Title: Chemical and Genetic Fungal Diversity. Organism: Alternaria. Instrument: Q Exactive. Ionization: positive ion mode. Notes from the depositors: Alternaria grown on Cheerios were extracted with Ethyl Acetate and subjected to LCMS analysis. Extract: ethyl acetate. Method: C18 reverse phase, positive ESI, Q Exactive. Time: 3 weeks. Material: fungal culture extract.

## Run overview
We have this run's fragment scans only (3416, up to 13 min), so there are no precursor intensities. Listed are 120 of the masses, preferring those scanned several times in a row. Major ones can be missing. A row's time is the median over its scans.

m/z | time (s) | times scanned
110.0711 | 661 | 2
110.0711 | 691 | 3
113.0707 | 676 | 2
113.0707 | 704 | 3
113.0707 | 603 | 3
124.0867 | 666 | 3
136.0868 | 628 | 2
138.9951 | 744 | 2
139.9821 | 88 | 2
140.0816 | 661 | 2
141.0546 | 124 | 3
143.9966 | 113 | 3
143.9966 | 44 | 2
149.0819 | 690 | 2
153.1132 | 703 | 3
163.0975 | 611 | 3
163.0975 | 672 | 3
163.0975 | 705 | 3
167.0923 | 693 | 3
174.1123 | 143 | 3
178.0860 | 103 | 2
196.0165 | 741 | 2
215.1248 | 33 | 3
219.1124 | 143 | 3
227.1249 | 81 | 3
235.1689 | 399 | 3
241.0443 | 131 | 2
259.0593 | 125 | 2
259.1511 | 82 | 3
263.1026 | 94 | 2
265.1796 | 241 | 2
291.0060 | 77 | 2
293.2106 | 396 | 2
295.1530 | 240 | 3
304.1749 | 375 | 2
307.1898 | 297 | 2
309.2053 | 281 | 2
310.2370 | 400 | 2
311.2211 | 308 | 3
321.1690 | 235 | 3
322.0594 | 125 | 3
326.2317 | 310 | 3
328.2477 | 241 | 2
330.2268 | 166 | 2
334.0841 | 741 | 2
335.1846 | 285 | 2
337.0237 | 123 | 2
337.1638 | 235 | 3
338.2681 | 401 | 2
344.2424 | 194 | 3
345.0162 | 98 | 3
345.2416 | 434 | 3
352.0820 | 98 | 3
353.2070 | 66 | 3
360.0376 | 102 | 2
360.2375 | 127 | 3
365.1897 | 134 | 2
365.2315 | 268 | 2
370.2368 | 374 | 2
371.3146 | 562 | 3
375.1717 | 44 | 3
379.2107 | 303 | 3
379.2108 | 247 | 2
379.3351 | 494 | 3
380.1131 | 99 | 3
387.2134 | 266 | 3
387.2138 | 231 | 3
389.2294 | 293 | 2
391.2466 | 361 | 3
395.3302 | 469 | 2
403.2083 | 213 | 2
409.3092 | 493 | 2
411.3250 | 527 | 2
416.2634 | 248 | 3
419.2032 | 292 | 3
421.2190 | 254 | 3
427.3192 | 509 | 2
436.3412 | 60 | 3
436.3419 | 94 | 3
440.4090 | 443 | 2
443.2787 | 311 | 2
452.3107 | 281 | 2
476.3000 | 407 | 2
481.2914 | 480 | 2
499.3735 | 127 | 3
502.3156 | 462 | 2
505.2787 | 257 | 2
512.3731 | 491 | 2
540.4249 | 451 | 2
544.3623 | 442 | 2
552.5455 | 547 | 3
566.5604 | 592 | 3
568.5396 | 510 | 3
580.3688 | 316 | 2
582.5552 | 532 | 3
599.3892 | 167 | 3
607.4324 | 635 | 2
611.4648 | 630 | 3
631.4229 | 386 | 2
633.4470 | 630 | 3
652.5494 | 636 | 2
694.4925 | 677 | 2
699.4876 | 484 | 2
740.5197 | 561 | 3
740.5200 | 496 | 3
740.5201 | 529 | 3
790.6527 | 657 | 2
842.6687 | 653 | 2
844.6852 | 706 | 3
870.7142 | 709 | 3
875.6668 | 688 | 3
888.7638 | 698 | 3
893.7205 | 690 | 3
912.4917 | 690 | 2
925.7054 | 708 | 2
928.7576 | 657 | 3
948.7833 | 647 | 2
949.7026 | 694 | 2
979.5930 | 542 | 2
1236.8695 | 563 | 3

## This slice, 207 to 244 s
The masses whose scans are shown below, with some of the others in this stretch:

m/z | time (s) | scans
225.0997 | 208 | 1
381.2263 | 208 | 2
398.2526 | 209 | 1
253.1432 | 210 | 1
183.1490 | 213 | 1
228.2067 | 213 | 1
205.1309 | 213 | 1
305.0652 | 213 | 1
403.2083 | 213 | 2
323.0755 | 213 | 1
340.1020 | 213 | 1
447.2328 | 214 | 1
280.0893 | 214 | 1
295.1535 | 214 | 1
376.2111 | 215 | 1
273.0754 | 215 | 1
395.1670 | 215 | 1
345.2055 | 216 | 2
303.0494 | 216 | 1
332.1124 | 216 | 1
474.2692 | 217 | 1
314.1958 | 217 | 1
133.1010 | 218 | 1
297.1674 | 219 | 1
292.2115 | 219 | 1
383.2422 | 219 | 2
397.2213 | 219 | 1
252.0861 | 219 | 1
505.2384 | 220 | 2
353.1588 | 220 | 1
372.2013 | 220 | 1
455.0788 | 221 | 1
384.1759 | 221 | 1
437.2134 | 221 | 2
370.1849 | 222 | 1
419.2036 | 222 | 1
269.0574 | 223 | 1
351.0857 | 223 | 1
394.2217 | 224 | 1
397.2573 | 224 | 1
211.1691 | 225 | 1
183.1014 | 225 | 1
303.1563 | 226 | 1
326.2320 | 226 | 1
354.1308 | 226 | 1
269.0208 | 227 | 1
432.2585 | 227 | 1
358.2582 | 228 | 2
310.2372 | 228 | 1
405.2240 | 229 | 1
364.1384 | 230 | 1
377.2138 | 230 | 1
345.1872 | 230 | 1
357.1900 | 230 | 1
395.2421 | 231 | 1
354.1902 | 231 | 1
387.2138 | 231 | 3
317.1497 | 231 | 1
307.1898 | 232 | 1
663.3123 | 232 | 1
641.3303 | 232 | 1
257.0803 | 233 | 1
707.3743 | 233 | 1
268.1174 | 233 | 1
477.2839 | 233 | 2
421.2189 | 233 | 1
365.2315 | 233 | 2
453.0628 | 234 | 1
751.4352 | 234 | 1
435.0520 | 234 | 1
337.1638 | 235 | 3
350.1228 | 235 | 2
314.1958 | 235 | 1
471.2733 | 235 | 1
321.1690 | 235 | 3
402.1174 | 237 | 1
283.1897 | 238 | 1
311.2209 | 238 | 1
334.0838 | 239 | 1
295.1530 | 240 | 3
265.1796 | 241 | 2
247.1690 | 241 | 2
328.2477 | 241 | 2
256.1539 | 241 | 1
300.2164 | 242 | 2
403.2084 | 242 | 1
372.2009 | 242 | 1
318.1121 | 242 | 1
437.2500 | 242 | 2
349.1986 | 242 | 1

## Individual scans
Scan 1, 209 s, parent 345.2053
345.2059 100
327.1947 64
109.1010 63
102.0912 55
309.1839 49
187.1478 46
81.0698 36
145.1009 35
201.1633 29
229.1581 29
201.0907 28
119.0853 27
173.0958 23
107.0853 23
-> Composition C21H29O4+; not identified further. Confidence 1.00.

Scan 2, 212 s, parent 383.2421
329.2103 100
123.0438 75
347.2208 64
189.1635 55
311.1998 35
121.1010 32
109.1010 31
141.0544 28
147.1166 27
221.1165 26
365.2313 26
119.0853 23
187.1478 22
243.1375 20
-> Composition C21H35O6+; not identified further. Confidence 1.00. Class: Prenol lipids.

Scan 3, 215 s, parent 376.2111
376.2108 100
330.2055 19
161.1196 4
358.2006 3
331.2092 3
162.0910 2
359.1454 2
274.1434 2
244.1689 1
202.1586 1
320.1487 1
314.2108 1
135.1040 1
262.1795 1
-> Best ion formula, uncertain: C21H30NO5+. Confidence 0.65.
Candidates for C21H29NO5 [M+H]+, with the chance of each: CCC1C2C(CCCN3C(C4CCC(=O)O4)CCC23)OC12C=C(C)C(=O)O2: 0.20 | other: 0.80

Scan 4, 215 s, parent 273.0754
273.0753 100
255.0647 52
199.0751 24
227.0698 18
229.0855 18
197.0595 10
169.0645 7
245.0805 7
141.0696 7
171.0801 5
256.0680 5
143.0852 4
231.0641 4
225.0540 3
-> Composition C15H13O5+; not identified further. Confidence 1.00.

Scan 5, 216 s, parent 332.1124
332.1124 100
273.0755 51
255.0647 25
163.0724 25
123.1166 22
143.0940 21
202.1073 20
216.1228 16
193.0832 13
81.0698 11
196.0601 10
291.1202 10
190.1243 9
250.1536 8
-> Best ion formula, uncertain: C17H18NO6+. Confidence 0.60.

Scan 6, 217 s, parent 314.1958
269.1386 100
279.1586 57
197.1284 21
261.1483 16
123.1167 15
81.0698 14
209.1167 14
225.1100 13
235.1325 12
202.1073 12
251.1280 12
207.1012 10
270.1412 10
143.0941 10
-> Composition C16H28NO5+; not identified further. This scan alone may not settle the call. Confidence 0.94.

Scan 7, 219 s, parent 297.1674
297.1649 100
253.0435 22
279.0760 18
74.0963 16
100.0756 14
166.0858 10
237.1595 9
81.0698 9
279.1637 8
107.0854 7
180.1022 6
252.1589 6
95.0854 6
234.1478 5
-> Fragments with one fitting formula: 107.0854 C8H11+, 100.0756 C5H10NO+, 95.0854 C7H11+, 81.0698 C6H9+, 74.0963 C4H12N+.

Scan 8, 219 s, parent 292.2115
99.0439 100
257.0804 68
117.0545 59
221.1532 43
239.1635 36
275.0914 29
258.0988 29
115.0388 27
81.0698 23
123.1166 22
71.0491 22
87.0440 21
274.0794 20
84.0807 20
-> Composition C14H30NO5+; not identified further. Confidence 0.93.

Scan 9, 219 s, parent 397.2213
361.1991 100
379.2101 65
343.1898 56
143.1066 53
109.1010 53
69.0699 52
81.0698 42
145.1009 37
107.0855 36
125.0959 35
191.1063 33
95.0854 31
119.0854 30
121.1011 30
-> Composition C21H33O7+; not identified further. Confidence 1.00.

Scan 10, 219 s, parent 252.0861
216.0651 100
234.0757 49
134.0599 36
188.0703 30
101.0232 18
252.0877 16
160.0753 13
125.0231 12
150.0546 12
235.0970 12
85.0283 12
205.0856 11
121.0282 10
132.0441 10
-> C12H14NO5+; most likely C12H13NO5 as [M+H]+. No structure assigned. Confidence 0.92.

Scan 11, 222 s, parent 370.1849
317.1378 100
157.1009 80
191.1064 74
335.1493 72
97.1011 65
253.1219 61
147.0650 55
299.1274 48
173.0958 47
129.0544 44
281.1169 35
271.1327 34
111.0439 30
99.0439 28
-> C18H28NO7+; most likely C18H24O7 as [M+NH4]+. No structure assigned. Confidence 0.92.

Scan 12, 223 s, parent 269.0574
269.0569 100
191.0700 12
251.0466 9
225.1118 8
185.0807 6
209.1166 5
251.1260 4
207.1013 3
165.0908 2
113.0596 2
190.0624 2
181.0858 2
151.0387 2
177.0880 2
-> Mass differences fit H2O to 251.0466. Fragments with one fitting formula: 113.0596 C6H9O2+.

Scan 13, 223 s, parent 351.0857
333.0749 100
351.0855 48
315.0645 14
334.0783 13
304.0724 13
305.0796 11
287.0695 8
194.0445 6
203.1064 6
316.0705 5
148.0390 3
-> C20H15O6+; most likely C20H14O6 as [M+H]+. No structure assigned. Confidence 0.88.
Candidates for C20H14O6 [M+H]+, with the chance of each: 4,7,8,9,10-pentahydroxy-8,9-dihydro-7H-perylen-3-one, O=C1C=Cc2c3ccc(O)c4c3c(c3ccc(O)c1c23)C(O)C(O)C4O: 0.23 | Stemphyltoxin II, O=C1CCC2(O)c3c(ccc(O)c31)-c1ccc(O)c3c1C2C1OC1C3=O: 0.20 | Alteichin, O=C1CC(O)C2c3c(ccc(O)c31)-c1ccc(O)c3c1C2(O)C=CC3=O: 0.16 | other: 0.41

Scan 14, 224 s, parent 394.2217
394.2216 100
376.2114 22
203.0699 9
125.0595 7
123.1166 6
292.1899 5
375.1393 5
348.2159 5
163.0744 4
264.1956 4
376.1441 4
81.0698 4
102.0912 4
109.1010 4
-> C21H32NO6+; most likely C21H31NO6 as [M+H]+. No structure assigned. Confidence 0.84.

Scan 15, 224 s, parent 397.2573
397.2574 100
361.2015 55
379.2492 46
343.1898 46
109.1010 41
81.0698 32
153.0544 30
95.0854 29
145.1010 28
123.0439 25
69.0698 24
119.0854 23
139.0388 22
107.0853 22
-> C22H37O6+; most likely C22H36O6 as [M+H]+. No structure assigned. Confidence 0.80.

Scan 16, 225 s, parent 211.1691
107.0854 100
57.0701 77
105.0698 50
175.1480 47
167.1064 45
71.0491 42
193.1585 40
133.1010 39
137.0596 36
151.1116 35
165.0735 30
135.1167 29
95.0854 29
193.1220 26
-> The ion is best explained as C13H23O2+.

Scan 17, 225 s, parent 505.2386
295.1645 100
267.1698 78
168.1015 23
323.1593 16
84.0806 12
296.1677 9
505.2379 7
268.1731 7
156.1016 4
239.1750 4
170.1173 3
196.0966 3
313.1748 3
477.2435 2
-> Ranked ion formulas (unconfirmed): C23H41N2O6S2+, score 0.13. Fragments with one fitting formula: 84.0806 C5H10N+.

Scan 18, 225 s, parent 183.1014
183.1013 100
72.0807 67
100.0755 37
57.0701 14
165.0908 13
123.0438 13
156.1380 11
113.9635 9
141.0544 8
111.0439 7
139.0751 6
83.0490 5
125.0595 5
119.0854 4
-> Composition C10H15O3+; not identified further.

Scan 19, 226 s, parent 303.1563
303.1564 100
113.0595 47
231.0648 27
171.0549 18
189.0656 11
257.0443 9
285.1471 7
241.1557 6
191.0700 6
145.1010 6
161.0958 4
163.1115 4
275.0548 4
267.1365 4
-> Best ion formula, uncertain: C16H24NaO4+. This spectrum alone may not be enough to confirm it.

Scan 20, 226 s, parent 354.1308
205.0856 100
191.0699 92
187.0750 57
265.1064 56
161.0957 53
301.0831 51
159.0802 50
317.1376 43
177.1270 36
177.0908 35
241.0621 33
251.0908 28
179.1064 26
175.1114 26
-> Reads as calcium adduct ion (CaC11H26N2O8+). Confidence 0.66.

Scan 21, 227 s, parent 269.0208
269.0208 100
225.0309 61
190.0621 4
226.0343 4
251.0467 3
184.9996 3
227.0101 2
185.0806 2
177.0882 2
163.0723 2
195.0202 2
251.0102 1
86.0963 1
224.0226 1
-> Reads as metal adduct ion. Confidence 0.59.

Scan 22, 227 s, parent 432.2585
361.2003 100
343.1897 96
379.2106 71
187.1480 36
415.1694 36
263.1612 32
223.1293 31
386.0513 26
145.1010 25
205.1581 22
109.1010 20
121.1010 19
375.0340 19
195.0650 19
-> Best ion formula, uncertain: C21H38NO8+. This ion alone may not settle the call. Confidence 0.52.

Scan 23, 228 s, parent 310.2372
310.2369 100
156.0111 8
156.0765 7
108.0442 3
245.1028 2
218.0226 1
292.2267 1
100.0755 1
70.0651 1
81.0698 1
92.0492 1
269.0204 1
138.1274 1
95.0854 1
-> Composition C18H32NO3+; not identified further. This scan alone may not settle the call.

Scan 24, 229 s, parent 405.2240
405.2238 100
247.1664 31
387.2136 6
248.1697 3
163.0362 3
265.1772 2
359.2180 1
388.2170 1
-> C21H34NaO6+; most likely C21H34O6 as [M+Na]+. No structure assigned. Confidence 0.89. Class: Prenol lipids.
Candidates for C21H34O6 [M+Na]+, with the chance of each: BCA 6, CC(CCC(O)C(C)(C)O)C1=CCC(C)(O)C1CC1=C(O)C(O)CCC1=O: 0.10 | Bicycloalternarene B, CC(=CCCC(C)(O)C1CC2=C(CCC(O)C2=O)O1)CCC(O)C(C)(C)O: 0.05 | Bicycloalternarene A, CC(C)=CCCC(C)(O)C(O)CCC(C)(O)C1CC2=C(CCC(O)C2=O)O1: 0.04 | other: 0.81

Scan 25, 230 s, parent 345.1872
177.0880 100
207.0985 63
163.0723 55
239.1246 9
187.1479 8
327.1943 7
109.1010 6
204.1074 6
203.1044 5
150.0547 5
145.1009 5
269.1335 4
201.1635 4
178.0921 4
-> Best ion formula, uncertain: C15H30NaO7+. This ion alone may not settle the call. Confidence 0.71.

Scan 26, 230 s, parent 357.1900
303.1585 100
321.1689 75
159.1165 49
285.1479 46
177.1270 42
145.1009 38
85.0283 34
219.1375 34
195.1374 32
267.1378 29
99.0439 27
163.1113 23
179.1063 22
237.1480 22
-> Composition C18H29O7+; not identified further. Confidence 0.93.

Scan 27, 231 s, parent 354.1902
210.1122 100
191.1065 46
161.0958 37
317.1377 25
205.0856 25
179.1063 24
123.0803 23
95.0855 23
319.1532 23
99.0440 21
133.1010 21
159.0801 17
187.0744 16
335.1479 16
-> Composition C18H28NO6+; not identified further. Confidence 0.99.

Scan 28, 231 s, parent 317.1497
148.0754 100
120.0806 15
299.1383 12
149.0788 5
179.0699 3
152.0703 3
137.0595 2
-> Best ion formula, uncertain: C17H21N2O4+. Confidence 0.81.

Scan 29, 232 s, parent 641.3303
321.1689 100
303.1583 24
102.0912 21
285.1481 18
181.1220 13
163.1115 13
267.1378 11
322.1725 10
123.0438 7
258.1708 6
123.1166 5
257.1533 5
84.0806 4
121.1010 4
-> Best ion formula, uncertain: C36H49O10+. Confidence 0.81.

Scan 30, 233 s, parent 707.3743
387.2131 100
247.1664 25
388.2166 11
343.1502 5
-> Ranked ion formulas (unconfirmed): C39H56NaO10+, score 0.27.

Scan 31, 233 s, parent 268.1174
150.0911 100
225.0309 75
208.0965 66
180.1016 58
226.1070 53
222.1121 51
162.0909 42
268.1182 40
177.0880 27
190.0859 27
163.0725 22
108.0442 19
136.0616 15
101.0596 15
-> Best ion formula, uncertain: C13H18NO5+. Confidence 0.78.

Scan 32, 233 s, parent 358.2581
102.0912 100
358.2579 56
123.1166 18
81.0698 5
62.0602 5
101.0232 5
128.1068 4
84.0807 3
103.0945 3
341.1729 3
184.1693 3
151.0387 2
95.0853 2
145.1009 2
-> Best ion formula, uncertain: C19H36NO5+. Confidence 0.61.
Candidates for C19H35NO5 [M+H]+, with the chance of each: CCCCOC(=O)CCC(=O)OC1CC(C)(C)N(CCO)C(C)(C)C1 (in silico): 0.12 | other: 0.88

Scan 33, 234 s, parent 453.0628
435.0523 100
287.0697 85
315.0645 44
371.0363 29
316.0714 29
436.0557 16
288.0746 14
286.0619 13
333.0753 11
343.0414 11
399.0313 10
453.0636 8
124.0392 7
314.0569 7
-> C23H17O8S+; most likely C23H16O8S as [M+H]+. No structure assigned. Confidence 0.78.

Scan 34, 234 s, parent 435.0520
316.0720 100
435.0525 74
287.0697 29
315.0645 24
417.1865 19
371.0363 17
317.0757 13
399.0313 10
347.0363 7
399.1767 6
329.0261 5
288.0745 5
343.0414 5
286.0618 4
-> Comes out with scan 33, and together they fit one molecule, C23H16O8S, as [M+H]+ there and [M+H-H2O]+ here. That would make the ion C23H15O7S+.

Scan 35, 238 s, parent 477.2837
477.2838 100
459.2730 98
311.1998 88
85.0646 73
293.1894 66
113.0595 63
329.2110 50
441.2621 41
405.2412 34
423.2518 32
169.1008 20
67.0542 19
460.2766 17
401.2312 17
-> C27H41O7+; most likely C27H40O7 as [M+H]+. No structure assigned. Confidence 0.79.

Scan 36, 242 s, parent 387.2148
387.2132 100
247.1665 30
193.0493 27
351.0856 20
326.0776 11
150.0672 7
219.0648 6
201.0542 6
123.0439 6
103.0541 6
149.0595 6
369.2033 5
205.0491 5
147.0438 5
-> C21H32NaO5+; most likely C21H32O5 as [M+Na]+. No structure assigned. Confidence 0.78.

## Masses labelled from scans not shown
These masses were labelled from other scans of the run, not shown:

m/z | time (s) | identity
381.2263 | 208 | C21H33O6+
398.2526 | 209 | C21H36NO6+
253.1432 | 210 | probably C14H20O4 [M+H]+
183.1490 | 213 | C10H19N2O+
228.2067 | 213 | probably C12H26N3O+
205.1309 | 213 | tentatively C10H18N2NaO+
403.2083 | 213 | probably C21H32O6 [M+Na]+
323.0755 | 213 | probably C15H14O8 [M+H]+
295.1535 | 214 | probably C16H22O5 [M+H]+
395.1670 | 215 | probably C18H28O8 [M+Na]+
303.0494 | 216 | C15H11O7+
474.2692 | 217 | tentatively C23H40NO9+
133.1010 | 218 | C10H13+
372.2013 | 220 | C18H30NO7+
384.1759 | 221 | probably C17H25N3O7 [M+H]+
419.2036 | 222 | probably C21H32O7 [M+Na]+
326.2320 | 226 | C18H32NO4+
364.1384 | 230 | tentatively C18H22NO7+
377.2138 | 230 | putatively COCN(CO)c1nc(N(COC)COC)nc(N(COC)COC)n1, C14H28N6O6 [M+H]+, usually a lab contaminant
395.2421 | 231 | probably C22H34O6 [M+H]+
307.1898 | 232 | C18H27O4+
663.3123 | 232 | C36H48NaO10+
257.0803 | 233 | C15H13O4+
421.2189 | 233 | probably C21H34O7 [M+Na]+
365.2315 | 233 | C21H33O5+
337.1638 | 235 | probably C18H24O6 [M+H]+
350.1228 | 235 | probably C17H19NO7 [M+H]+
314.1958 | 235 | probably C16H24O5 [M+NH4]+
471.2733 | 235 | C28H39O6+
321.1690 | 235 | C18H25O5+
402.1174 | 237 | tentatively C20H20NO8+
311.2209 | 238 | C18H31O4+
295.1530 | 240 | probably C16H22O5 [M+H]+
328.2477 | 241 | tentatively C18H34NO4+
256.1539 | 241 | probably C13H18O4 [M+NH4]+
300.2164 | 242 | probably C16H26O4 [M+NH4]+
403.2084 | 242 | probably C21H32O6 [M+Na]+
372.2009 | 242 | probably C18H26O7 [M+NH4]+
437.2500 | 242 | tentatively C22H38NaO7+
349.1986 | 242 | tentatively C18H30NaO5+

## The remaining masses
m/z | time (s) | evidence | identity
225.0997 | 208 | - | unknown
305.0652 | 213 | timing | probably [M+H-H2O]+ of the molecule that gives 323.0755 (C15H14O8)
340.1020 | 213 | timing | probably [M+NH4]+ of the molecule that gives 323.0755 (C15H14O8)
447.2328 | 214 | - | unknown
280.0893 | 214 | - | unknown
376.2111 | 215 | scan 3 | tentatively C21H30NO5+
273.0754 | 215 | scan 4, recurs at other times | C15H13O5+ (perhaps background, or a peak's tail)
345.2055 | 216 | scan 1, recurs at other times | C21H29O4+ (perhaps background, or a peak's tail)
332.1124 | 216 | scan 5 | tentatively C17H18NO6+
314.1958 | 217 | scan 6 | probably C16H28NO5+
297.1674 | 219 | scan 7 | unknown
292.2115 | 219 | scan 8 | C14H30NO5+
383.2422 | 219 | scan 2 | C21H35O6+
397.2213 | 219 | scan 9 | C21H33O7+
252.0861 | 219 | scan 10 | probably C12H13NO5 [M+H]+
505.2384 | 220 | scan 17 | unknown
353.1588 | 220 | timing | probably [M+H]+ of the molecule that gives 370.1849 (C18H24O7)
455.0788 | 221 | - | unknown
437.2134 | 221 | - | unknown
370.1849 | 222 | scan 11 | probably C18H24O7 [M+NH4]+
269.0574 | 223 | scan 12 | unknown
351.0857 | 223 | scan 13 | probably C20H14O6 [M+H]+
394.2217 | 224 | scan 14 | probably C21H31NO6 [M+H]+
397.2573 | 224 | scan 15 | probably C22H36O6 [M+H]+
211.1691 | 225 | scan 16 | C13H23O2+
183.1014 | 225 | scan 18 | probably C10H15O3+
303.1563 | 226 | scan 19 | tentatively C16H24NaO4+
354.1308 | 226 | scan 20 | probably a calcium adduct ion
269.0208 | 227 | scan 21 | probably a metal adduct ion
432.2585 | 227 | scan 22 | tentatively C21H38NO8+
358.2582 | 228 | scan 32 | tentatively C19H36NO5+
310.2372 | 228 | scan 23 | probably C18H32NO3+
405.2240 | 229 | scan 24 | probably C21H34O6 [M+Na]+
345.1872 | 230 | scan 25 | tentatively C15H30NaO7+
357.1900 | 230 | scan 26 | C18H29O7+
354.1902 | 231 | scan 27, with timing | probably [M+NH4]+ of the molecule that gives 337.1638 (C18H24O6)
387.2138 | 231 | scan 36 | probably C21H32O5 [M+Na]+
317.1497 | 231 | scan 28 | tentatively C17H21N2O4+
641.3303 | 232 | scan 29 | tentatively C36H49O10+
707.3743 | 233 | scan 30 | unknown
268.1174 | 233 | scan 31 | tentatively C13H18NO5+
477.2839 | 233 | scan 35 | probably C27H40O7 [M+H]+
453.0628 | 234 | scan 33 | probably C23H16O8S [M+H]+
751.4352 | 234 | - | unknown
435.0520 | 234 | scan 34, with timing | probably [M+H-H2O]+ of the molecule that gives 453.0628 (C23H16O8S)
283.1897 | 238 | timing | probably [M+H]+ of the molecule that gives 300.2164 (C16H26O4)
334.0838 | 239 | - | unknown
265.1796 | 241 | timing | probably [M+H-H2O]+ of the molecule that gives 300.2164 (C16H26O4)
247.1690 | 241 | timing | probably [M+H-2H2O]+ of the molecule that gives 300.2164 (C16H26O4)
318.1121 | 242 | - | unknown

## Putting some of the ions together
- At 213 s, 3 masses probably come from one molecule, C15H14O8: 323.0755 [M+H]+, 340.1020 [M+NH4]+ and 305.0652 [M+H-H2O]+.
- At 222 s, 2 masses probably come from one molecule, C18H24O7: 370.1849 [M+NH4]+ and 353.1588 [M+H]+.
- At 234 s, 2 masses probably come from one molecule, C23H16O8S: 453.0628 [M+H]+ and 435.0520 [M+H-H2O]+.
- At 235 s, 2 masses probably come from one molecule, C18H24O6: 337.1638 [M+H]+ and 354.1902 [M+NH4]+.
- At 242 s, 4 masses probably come from one molecule, C16H26O4: 300.2164 [M+NH4]+, 283.1897 [M+H]+, 265.1796 [M+H-H2O]+ and 247.1690 [M+H-2H2O]+.